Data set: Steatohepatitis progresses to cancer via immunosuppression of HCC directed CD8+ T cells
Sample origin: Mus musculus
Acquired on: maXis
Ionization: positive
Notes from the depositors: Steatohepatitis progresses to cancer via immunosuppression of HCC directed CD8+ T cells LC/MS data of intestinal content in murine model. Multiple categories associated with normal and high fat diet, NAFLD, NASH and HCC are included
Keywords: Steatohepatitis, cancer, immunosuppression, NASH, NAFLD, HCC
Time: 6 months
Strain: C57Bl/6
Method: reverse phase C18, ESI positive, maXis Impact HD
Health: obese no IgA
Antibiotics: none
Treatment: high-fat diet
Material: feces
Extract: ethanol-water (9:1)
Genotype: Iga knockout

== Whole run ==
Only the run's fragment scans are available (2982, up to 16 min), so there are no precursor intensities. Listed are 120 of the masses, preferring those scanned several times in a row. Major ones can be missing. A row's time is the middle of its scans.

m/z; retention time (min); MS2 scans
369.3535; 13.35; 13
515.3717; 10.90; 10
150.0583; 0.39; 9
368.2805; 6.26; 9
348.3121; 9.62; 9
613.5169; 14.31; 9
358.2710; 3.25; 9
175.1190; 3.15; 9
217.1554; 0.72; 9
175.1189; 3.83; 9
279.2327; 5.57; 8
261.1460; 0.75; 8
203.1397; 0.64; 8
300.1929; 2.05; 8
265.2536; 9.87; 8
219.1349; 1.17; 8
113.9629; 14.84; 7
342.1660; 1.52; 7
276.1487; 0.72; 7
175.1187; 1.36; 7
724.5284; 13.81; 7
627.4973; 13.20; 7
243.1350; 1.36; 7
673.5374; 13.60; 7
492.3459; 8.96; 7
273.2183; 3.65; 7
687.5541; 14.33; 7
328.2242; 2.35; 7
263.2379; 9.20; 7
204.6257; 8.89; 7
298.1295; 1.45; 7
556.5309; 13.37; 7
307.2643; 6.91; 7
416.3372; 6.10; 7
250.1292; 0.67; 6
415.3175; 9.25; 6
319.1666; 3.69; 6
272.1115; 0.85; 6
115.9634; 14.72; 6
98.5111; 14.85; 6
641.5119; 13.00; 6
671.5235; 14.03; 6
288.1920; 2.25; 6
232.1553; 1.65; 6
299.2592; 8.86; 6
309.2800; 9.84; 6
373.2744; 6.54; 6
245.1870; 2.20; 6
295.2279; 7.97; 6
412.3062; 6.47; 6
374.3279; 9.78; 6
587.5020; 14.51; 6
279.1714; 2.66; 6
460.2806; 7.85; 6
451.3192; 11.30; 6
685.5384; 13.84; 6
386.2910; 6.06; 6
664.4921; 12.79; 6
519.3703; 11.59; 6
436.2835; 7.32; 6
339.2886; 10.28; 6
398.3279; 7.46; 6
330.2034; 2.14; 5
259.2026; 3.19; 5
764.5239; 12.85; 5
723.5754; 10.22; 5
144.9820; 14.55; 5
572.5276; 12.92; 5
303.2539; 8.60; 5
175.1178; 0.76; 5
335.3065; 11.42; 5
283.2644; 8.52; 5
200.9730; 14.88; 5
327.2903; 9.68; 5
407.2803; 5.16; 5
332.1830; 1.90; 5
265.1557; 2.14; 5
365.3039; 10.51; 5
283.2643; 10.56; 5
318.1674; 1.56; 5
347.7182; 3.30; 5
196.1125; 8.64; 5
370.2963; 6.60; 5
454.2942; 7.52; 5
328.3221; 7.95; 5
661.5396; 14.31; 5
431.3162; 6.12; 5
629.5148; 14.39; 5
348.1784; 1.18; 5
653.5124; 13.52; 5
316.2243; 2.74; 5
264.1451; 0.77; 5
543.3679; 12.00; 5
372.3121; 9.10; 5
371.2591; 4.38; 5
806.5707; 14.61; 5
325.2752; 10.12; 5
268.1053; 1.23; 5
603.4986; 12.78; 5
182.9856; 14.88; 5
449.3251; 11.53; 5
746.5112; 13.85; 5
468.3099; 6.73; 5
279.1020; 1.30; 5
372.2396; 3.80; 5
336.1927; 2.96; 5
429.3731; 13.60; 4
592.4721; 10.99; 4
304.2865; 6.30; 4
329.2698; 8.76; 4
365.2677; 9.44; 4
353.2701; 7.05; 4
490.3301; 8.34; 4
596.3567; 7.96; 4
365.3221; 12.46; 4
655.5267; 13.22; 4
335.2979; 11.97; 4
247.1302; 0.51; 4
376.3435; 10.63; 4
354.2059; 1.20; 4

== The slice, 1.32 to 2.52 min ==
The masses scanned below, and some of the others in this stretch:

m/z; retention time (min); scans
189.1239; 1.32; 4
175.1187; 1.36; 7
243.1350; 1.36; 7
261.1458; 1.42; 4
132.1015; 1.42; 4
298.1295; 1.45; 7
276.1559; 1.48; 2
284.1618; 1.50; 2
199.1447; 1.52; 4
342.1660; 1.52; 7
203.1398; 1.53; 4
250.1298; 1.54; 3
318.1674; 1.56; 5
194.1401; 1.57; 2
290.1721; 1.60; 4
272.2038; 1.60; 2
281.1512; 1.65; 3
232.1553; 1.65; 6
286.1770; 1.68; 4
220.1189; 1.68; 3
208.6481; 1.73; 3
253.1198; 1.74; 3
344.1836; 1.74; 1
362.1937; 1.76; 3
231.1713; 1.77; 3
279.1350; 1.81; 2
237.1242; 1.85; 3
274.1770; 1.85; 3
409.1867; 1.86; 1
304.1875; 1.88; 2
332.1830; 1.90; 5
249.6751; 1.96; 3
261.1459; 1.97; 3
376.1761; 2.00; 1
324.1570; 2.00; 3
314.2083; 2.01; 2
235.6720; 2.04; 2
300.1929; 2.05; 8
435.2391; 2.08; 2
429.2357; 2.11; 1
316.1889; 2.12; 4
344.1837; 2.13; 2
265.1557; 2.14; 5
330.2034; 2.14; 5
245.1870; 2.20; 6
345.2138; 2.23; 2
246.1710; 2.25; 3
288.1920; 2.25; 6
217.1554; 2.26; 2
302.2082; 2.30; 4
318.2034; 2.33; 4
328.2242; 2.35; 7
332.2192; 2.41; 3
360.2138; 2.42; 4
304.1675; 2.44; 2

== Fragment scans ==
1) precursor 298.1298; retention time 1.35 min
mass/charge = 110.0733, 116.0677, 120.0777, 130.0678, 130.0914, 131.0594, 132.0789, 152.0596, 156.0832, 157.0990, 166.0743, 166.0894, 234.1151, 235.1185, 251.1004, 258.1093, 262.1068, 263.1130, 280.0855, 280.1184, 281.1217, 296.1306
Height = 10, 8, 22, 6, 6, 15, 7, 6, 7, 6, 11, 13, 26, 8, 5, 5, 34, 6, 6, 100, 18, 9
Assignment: Ion formula C14H20NO6+; adduct and structure open. A better scan would help confirm this.
Assigned peaks:
262.1068 = C14H16NO4+ (loss of 2 H2O)
280.1184 = C14H18NO5+ (loss of H2O)

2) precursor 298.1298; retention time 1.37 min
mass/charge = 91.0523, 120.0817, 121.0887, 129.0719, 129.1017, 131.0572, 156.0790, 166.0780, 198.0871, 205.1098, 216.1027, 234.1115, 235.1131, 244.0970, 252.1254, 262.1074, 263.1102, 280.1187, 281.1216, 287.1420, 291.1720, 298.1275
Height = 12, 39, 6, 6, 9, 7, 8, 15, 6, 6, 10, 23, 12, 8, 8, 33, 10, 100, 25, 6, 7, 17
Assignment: Best ion formula, uncertain: C14H20NO6+.
Candidates for C14H19NO6 [M+H]+, with the chance of each:
CC1=C(C(=O)O)C(CCCCC(=O)O)C(C(=O)O)=C(C)N1, p=10%
not listed, p=90%
Assigned peaks:
166.0780 = C13H10+•
216.1027 = C13H14NO2+
234.1115 = C13H16NO3+ (loss of CH2O2 + H2O)
244.0970 = C14H14NO3+ (loss of 3 H2O)
262.1074 = C14H16NO4+ (loss of 2 H2O)
280.1187 = C14H18NO5+ (loss of H2O)
298.1275 = C14H20NO6+ precursor

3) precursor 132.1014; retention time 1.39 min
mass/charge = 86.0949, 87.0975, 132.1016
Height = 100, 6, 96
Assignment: Best ion formula, uncertain: C6H14NO2+. A better scan would help confirm this.

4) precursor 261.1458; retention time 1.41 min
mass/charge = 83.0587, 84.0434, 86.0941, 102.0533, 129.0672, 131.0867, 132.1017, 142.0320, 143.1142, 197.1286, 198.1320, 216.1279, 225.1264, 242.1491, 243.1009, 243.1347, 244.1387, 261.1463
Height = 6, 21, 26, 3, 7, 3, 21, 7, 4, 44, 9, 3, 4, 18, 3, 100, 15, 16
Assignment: Likely formula C11H20N2O5 ([M+H]+, ion C11H21N2O5+). A better scan would help confirm this.
Candidates for C11H20N2O5 [M+H]+, with the chance of each:
gamma-Glutamylleucine, CC(C)CC(NC(=O)CCC(N)C(=O)O)C(=O)O, p=11%
not listed, p=89%
Assigned peaks:
84.0434 = C4H6NO+
132.1017 = C6H14NO2+
197.1286 = C10H17N2O2+ (loss of CH2O2 + H2O)
243.1347 = C11H19N2O4+ (loss of H2O)
261.1463 = C11H21N2O5+ precursor

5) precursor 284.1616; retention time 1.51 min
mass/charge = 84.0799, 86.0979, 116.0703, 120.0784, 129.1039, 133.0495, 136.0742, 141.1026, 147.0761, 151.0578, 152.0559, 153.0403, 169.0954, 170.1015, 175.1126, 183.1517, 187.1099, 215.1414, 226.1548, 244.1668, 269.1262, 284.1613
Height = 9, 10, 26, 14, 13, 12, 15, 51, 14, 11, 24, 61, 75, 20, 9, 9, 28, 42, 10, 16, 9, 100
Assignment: Best ion formula, uncertain: C13H22N3O4+. A better scan would help confirm this.

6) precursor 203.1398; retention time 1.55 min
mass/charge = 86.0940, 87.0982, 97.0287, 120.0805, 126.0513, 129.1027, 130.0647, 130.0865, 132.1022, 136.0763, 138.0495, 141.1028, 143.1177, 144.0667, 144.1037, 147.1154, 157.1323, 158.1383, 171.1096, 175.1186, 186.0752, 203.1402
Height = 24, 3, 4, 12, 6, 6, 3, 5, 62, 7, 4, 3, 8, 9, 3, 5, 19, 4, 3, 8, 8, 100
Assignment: Likely formula C9H18N2O3 ([M+H]+, ion C9H19N2O3+). Class: Carboxylic acids and derivatives.
Candidates for C9H18N2O3 [M+H]+, with the chance of each:
Ala-Leu, CC(C)CC(NC(=O)C(C)N)C(=O)O, p=35%
Ala-Ile, CCC(C)C(NC(=O)C(C)N)C(=O)O, p=23%
2-(3-aminopropanoylamino)-3-methylpentanoic acid, CCC(C)C(NC(=O)CCN)C(=O)O, p=5%
not listed, p=37%
Assigned peaks:
97.0287 = C5H5O2+
120.0805 = C8H10N+
129.1027 = C6H13N2O+ (loss of C3H6O2)
130.0865 = C6H12NO2+ (loss of C3H7NO)
132.1022 = C6H14NO2+ (loss of C3H5NO)
136.0763 = C8H10NO+
141.1028 = C7H13N2O+ (loss of C2H6O2)
143.1177 = C7H15N2O+ (loss of C2H4O2)
203.1402 = C9H19N2O3+ precursor

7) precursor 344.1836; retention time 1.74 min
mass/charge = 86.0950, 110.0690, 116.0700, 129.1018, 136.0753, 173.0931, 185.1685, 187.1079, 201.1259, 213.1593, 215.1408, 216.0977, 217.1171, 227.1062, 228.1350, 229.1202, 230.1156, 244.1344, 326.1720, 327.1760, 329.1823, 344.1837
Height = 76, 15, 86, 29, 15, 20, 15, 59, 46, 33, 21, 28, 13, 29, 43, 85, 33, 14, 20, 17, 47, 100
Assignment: Likely formula C15H25N3O6 ([M+H]+, ion C15H26N3O6+).
Candidates for C15H25N3O6 [M+H]+, with the chance of each:
Glu-Val-Pro, CC(C)C(NC(=O)C(N)CCC(=O)O)C(=O)N1CCCC1C(=O)O, p=18%
not listed, p=82%
Assigned peaks:
116.0700 = C5H10NO2+
129.1018 = C6H13N2O+
136.0753 = C8H10NO+
187.1079 = C8H15N2O3+
213.1593 = C11H21N2O2+
215.1408 = C13H17N3+•
216.0977 = C8H14N3O4+
217.1171 = C9H17N2O4+
227.1062 = C13H13N3O+•
228.1350 = C10H18N3O3+
229.1202 = C13H15N3O+•
326.1720 = C15H24N3O5+ (loss of H2O)
344.1837 = C15H26N3O6+ precursor

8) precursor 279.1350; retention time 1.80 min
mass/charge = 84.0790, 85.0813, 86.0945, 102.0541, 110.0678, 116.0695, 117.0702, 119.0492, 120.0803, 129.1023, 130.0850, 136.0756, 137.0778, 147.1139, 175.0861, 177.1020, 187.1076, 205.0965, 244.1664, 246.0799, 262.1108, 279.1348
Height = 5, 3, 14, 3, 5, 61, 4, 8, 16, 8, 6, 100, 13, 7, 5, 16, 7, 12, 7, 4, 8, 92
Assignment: Level 3: C14H18N2O4 | [M+H]+ | tyrosyl-proline or isomer | NC(Cc1ccc(O)cc1)C(=O)N1CCCC1C(=O)O. Compound class: Organic acids and derivatives > Carboxylic acids and derivatives.
Assigned peaks:
116.0695 = C5H10NO2+
119.0492 = C8H7O+
120.0803 = C8H10N+
136.0756 = C8H10NO+
279.1348 = C14H19N2O4+ precursor

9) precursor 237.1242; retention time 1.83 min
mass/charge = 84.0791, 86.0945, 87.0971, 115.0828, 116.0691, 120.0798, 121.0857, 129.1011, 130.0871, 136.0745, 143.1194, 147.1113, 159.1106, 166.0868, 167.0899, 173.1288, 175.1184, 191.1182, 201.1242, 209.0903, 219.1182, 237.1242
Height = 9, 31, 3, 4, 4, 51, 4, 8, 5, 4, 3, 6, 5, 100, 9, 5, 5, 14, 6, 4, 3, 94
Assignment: Likely formula C12H16N2O3 ([M+H]+, ion C12H17N2O3+). Class: Carboxylic acids and derivatives.
Candidates for C12H16N2O3 [M+H]+, with the chance of each:
Ala-phe, CC(N)C(=O)NC(Cc1ccccc1)C(=O)O, p=26%
beta-Ala-Phe, NCCC(=O)NC(Cc1ccccc1)C(=O)O, p=5%
2-[[2-(methylamino)acetyl]amino]-3-phenylpropanoic acid, CNCC(=O)NC(Cc1ccccc1)C(=O)O (in silico), p=3%
not listed, p=66%
Assigned peaks:
120.0798 = C8H10N+
130.0871 = C6H12NO2+
136.0745 = C8H10NO+
166.0868 = C9H12NO2+ (loss of C3H5NO)
191.1182 = C11H15N2O+ (loss of CH2O2)
237.1242 = C12H17N2O3+ precursor

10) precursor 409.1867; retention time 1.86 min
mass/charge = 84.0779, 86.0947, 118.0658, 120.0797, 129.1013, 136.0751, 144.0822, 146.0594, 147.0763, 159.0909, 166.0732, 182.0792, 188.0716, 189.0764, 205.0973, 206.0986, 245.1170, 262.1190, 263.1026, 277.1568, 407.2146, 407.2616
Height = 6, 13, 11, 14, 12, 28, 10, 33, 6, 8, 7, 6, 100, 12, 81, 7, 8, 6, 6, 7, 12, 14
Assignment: Best ion formula, uncertain: C22H25N4O4+.
Assigned peaks:
118.0658 = C8H8N+
120.0797 = C8H10N+
129.1013 = C6H13N2O+
136.0751 = C8H10NO+
146.0594 = C9H8NO+
147.0763 = C5H11N2O3+
159.0909 = C10H11N2+
205.0973 = C11H13N2O2+
245.1170 = C15H17O3+
262.1190 = C13H16N3O3+
263.1026 = C13H15N2O4+

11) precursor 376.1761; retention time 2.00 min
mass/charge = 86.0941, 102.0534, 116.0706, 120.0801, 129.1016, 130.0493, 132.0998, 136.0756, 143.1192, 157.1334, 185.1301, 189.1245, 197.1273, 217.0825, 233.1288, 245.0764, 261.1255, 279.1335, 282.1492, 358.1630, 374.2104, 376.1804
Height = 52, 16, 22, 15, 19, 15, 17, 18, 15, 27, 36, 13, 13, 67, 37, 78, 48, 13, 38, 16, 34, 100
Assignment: Neutral losses: H2O to 358.1630. Low-mass fragments fit 130.0493 C5H8NO3+, 120.0801 C8H10N+, 116.0706 C5H10NO2+.

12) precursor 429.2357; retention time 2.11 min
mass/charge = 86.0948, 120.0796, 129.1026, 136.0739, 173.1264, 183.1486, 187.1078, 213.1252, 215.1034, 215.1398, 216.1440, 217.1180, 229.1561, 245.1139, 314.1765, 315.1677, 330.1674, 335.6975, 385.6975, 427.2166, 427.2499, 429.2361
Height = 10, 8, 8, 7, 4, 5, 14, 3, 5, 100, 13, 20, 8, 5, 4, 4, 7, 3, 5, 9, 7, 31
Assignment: Likely formula C19H32N4O7 ([M+H]+, ion C19H33N4O7+).
Candidates for C19H32N4O7 [M+H]+, with the chance of each:
CC(C)C(N)C(=O)NC(CC(=O)O)C(=O)N1CCCC1C(=O)NC(C(=O)O)C(C)C (in silico), p=6%
CC(C)C(NC(=O)C1CCCN1C(=O)C(NC(=O)C(N)CC(=O)O)C(C)C)C(=O)O (in silico), p=6%
not listed, p=88%
Assigned peaks:
129.1026 = C6H13N2O+
183.1486 = C10H19N2O+
187.1078 = C8H15N2O3+
215.1034 = C9H15N2O4+
215.1398 = C10H19N2O3+
217.1180 = C9H17N2O4+
245.1139 = C10H17N2O5+
429.2361 = C19H33N4O7+ precursor

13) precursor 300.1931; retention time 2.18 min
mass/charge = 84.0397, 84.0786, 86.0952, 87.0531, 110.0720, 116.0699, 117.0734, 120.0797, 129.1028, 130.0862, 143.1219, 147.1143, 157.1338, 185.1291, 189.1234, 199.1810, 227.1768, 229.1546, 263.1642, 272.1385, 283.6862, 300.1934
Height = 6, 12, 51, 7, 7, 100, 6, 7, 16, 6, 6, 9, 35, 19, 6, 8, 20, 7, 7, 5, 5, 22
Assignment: Likely formula C14H25N3O4 ([M+H]+, ion C14H26N3O4+). A better scan would help confirm this.
Candidates for C14H25N3O4 [M+H]+, with the chance of each:
Leu-Ala-Pro, CC(C)CC(N)C(=O)NC(C)C(=O)N1CCCC1C(=O)O, p=15%
Ala-Ile-Pro, CCC(C)C(NC(=O)C(C)N)C(=O)N1CCCC1C(=O)O, p=10%
Ala-Leu-Pro, CC(C)CC(NC(=O)C(C)N)C(=O)N1CCCC1C(=O)O, p=9%
Ile-Ala-Pro, CCC(C)C(N)C(=O)NC(C)C(=O)N1CCCC1C(=O)O, p=7%
not listed, p=59%
Assigned peaks:
110.0720 = C5H8N3+
116.0699 = C5H10NO2+
120.0797 = C8H10N+
129.1028 = C6H13N2O+
130.0862 = C6H12NO2+
157.1338 = C8H17N2O+
185.1291 = C9H17N2O2+
189.1234 = C8H17N2O3+
199.1810 = C11H23N2O+
229.1546 = C11H21N2O3+ (loss of C3H5NO)
300.1934 = C14H26N3O4+ precursor

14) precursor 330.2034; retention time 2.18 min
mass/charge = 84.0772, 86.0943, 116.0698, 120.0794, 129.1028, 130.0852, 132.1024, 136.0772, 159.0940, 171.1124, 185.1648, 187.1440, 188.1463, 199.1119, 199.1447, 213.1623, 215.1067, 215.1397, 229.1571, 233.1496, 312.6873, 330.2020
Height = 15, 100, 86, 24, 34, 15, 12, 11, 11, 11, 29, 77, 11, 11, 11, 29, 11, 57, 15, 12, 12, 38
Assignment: Best ion formula, uncertain: C15H28N3O5+. Class: Carboxylic acids and derivatives.
Candidates for C15H27N3O5 [M+H]+, with the chance of each:
Ile-Thr-Pro, CCC(C)C(N)C(=O)NC(C(=O)N1CCCC1C(=O)O)C(C)O, p=14%
Leu-Thr-Pro, CC(C)CC(N)C(=O)NC(C(=O)N1CCCC1C(=O)O)C(C)O, p=9%
Thr-Ile-Pro, CCC(C)C(NC(=O)C(N)C(C)O)C(=O)N1CCCC1C(=O)O, p=9%
Thr-Leu-Pro, CC(C)CC(NC(=O)C(N)C(C)O)C(=O)N1CCCC1C(=O)O, p=6%
not listed, p=62%
Assigned peaks:
116.0698 = C5H10NO2+
129.1028 = C6H13N2O+
130.0852 = C6H12NO2+
132.1024 = C6H14NO2+
171.1124 = C8H15N2O2+
185.1648 = C10H21N2O+
187.1440 = C9H19N2O2+
199.1119 = C14H15O+
199.1447 = C10H19N2O2+
215.1067 = C14H15O2+
215.1397 = C10H19N2O3+
229.1571 = C14H19N3+•
233.1496 = C10H21N2O4+ (loss of C5H7NO)
330.2020 = C15H28N3O5+ precursor

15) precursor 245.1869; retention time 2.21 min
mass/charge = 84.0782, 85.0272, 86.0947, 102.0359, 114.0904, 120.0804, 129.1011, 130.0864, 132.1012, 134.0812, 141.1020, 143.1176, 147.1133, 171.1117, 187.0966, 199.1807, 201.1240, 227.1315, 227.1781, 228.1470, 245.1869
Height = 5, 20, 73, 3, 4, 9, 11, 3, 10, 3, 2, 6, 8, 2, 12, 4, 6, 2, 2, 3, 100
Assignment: [M+H]+ of C12H24N2O3; a weak lead is Leucylleucine, CC(C)CC(N)C(=O)NC(CC(C)C)C(=O)O or something close to it.

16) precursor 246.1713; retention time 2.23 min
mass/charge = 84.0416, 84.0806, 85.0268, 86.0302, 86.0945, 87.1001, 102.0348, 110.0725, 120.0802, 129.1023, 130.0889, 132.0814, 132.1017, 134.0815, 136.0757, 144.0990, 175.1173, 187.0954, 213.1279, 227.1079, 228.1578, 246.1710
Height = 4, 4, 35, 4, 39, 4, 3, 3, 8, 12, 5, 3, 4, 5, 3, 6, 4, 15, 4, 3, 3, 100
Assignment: Best ion formula, uncertain: C12H24NO4+. A better scan would help confirm this.

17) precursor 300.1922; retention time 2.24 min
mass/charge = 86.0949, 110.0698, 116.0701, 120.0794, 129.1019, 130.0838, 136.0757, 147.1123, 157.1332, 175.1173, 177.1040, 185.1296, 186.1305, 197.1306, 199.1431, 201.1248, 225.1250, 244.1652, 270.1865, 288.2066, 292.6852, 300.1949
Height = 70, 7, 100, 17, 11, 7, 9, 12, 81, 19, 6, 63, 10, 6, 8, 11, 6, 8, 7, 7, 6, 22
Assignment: Likely formula C14H25N3O4 ([M+H]+, ion C14H26N3O4+). A better scan would help confirm this.
Candidates for C14H25N3O4 [M+H]+, with the chance of each:
Leu-Ala-Pro, CC(C)CC(N)C(=O)NC(C)C(=O)N1CCCC1C(=O)O, p=15%
Ala-Leu-Pro, CC(C)CC(NC(=O)C(C)N)C(=O)N1CCCC1C(=O)O, p=12%
Ala-Ile-Pro, CCC(C)C(NC(=O)C(C)N)C(=O)N1CCCC1C(=O)O, p=7%
Ile-Ala-Pro, CCC(C)C(N)C(=O)NC(C)C(=O)N1CCCC1C(=O)O, p=6%
not listed, p=60%
Assigned peaks:
116.0701 = C5H10NO2+
129.1019 = C6H13N2O+
136.0757 = C8H10NO+
147.1123 = C6H15N2O2+
157.1332 = C8H17N2O+
199.1431 = C10H19N2O2+
201.1248 = C12H15N3+•
244.1652 = C11H22N3O3+ (loss of C3H4O)
300.1949 = C14H26N3O4+ precursor

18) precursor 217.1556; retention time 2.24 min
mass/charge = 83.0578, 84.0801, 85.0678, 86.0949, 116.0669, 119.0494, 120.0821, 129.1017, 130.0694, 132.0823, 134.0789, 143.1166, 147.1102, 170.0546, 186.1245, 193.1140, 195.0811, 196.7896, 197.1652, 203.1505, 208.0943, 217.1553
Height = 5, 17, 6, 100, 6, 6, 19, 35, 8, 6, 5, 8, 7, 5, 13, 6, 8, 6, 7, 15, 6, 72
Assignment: Best ion formula, uncertain: C10H21N2O3+.

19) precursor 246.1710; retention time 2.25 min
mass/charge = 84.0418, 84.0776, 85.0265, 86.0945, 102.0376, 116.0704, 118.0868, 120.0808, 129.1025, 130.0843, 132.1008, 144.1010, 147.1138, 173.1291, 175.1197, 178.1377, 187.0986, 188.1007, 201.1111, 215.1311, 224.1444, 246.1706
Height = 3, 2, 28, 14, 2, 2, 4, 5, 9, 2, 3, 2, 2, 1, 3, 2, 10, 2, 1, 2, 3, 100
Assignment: Ion formula C12H24NO4+; adduct and structure open.

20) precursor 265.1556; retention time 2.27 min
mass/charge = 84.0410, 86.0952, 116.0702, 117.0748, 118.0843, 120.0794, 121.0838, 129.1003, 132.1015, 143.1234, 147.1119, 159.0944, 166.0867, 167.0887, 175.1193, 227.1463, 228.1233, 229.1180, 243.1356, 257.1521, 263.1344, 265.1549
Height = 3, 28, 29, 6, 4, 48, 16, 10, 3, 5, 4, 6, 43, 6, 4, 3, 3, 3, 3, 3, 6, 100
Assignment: Ion formula C14H21N2O3+; adduct and structure open. A better scan would help confirm this.

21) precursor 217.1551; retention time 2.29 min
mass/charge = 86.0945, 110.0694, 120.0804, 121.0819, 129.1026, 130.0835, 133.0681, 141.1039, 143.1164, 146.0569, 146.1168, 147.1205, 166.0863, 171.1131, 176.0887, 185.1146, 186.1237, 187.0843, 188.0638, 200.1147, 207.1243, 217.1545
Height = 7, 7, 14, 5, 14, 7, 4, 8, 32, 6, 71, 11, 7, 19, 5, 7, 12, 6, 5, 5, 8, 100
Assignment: Best ion formula, uncertain: C10H21N2O3+. Class: Carboxylic acids and derivatives.
Assigned peaks:
120.0804 = C8H10N+
129.1026 = C6H13N2O+ (loss of C4H8O2)
146.1168 = C7H16NO2+ (loss of C3H5NO)
171.1131 = C8H15N2O2+ (loss of C2H6O)
217.1545 = C10H21N2O3+ precursor

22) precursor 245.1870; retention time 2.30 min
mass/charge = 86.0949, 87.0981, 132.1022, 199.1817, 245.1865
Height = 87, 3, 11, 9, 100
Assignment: Ion formula C12H25N2O3+; adduct and structure open. A better scan would help confirm this.

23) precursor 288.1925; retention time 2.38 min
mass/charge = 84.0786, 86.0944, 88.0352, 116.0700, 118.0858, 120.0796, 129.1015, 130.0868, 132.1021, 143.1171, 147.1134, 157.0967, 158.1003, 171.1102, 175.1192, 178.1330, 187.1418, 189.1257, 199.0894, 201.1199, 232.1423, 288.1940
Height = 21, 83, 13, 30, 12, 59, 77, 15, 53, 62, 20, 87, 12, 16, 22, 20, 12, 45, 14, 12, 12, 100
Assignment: Low-mass fragments fit 132.1021 C6H14NO2+, 130.0868 C6H12NO2+, 118.0858 C5H12NO2+, 116.0700 C5H10NO2+.

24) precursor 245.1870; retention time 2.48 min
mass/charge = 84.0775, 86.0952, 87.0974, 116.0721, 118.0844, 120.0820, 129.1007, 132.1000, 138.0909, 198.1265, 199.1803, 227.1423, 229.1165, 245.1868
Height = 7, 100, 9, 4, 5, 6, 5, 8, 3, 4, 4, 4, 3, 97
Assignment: Ion formula C12H25N2O3+; adduct and structure open. A better scan would help confirm this.

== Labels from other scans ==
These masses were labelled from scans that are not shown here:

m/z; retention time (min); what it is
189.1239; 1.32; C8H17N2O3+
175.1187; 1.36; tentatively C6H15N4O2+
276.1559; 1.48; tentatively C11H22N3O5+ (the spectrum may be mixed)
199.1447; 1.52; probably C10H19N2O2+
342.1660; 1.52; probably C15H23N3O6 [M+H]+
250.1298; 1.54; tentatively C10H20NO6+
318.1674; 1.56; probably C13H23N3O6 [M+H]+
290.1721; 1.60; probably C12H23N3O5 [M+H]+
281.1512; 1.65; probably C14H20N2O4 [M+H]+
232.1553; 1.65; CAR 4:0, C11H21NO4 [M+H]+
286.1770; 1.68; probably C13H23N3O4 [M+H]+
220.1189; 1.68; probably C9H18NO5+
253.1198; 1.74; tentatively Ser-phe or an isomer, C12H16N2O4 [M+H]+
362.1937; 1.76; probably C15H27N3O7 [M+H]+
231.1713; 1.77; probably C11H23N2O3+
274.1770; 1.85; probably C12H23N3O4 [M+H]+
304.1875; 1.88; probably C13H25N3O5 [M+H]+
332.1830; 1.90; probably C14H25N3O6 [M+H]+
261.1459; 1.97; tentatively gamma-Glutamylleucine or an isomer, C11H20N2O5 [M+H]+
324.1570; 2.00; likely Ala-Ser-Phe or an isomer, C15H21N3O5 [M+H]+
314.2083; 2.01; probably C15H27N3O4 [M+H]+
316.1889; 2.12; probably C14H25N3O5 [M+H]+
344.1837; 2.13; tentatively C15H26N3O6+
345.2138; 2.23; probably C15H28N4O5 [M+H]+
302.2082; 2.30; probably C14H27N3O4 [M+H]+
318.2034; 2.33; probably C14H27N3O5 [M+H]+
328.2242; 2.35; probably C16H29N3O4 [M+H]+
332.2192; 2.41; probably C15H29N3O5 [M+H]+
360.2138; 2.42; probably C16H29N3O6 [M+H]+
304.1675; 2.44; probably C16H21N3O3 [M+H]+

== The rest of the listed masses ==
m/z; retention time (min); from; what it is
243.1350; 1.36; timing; probably [M+H-H2O]+ of the molecule that gives 261.1458 (C11H20N2O5)
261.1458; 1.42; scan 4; probably C11H20N2O5 [M+H]+
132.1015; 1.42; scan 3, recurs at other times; tentatively C6H14NO2+ (perhaps background, or a peak's tail)
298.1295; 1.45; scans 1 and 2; probably C14H20NO6+
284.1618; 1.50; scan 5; tentatively C13H22N3O4+
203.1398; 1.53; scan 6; probably C9H18N2O3 [M+H]+
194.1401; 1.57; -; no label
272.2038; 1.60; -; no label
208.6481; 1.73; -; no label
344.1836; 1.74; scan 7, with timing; probably [M+H-H2O]+ of the molecule that gives 362.1937 (C15H27N3O7)
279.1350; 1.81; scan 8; tentatively tyrosyl-proline or an isomer, C14H18N2O4 [M+H]+
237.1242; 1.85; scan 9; probably C12H16N2O3 [M+H]+
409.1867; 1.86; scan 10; tentatively C22H25N4O4+
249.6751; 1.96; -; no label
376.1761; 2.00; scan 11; no label
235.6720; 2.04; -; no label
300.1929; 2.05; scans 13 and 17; probably C14H25N3O4 [M+H]+
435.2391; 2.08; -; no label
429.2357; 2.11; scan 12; probably C19H32N4O7 [M+H]+
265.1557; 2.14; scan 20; probably C14H21N2O3+
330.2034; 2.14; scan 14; tentatively C15H28N3O5+
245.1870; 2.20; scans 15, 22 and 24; tentatively Leucylleucine or an isomer, C12H24N2O3 [M+H]+
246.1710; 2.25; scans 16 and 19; tentatively C12H24NO4+
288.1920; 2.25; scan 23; no label
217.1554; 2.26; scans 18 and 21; tentatively C10H21N2O3+

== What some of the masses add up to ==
- At 1.42 min, 2 masses probably come from one molecule, C11H20N2O5: 261.1458 [M+H]+ and 243.1350 [M+H-H2O]+.
- At 1.76 min, 2 masses probably come from one molecule, C15H27N3O7: 362.1937 [M+H]+ and 344.1836 [M+H-H2O]+.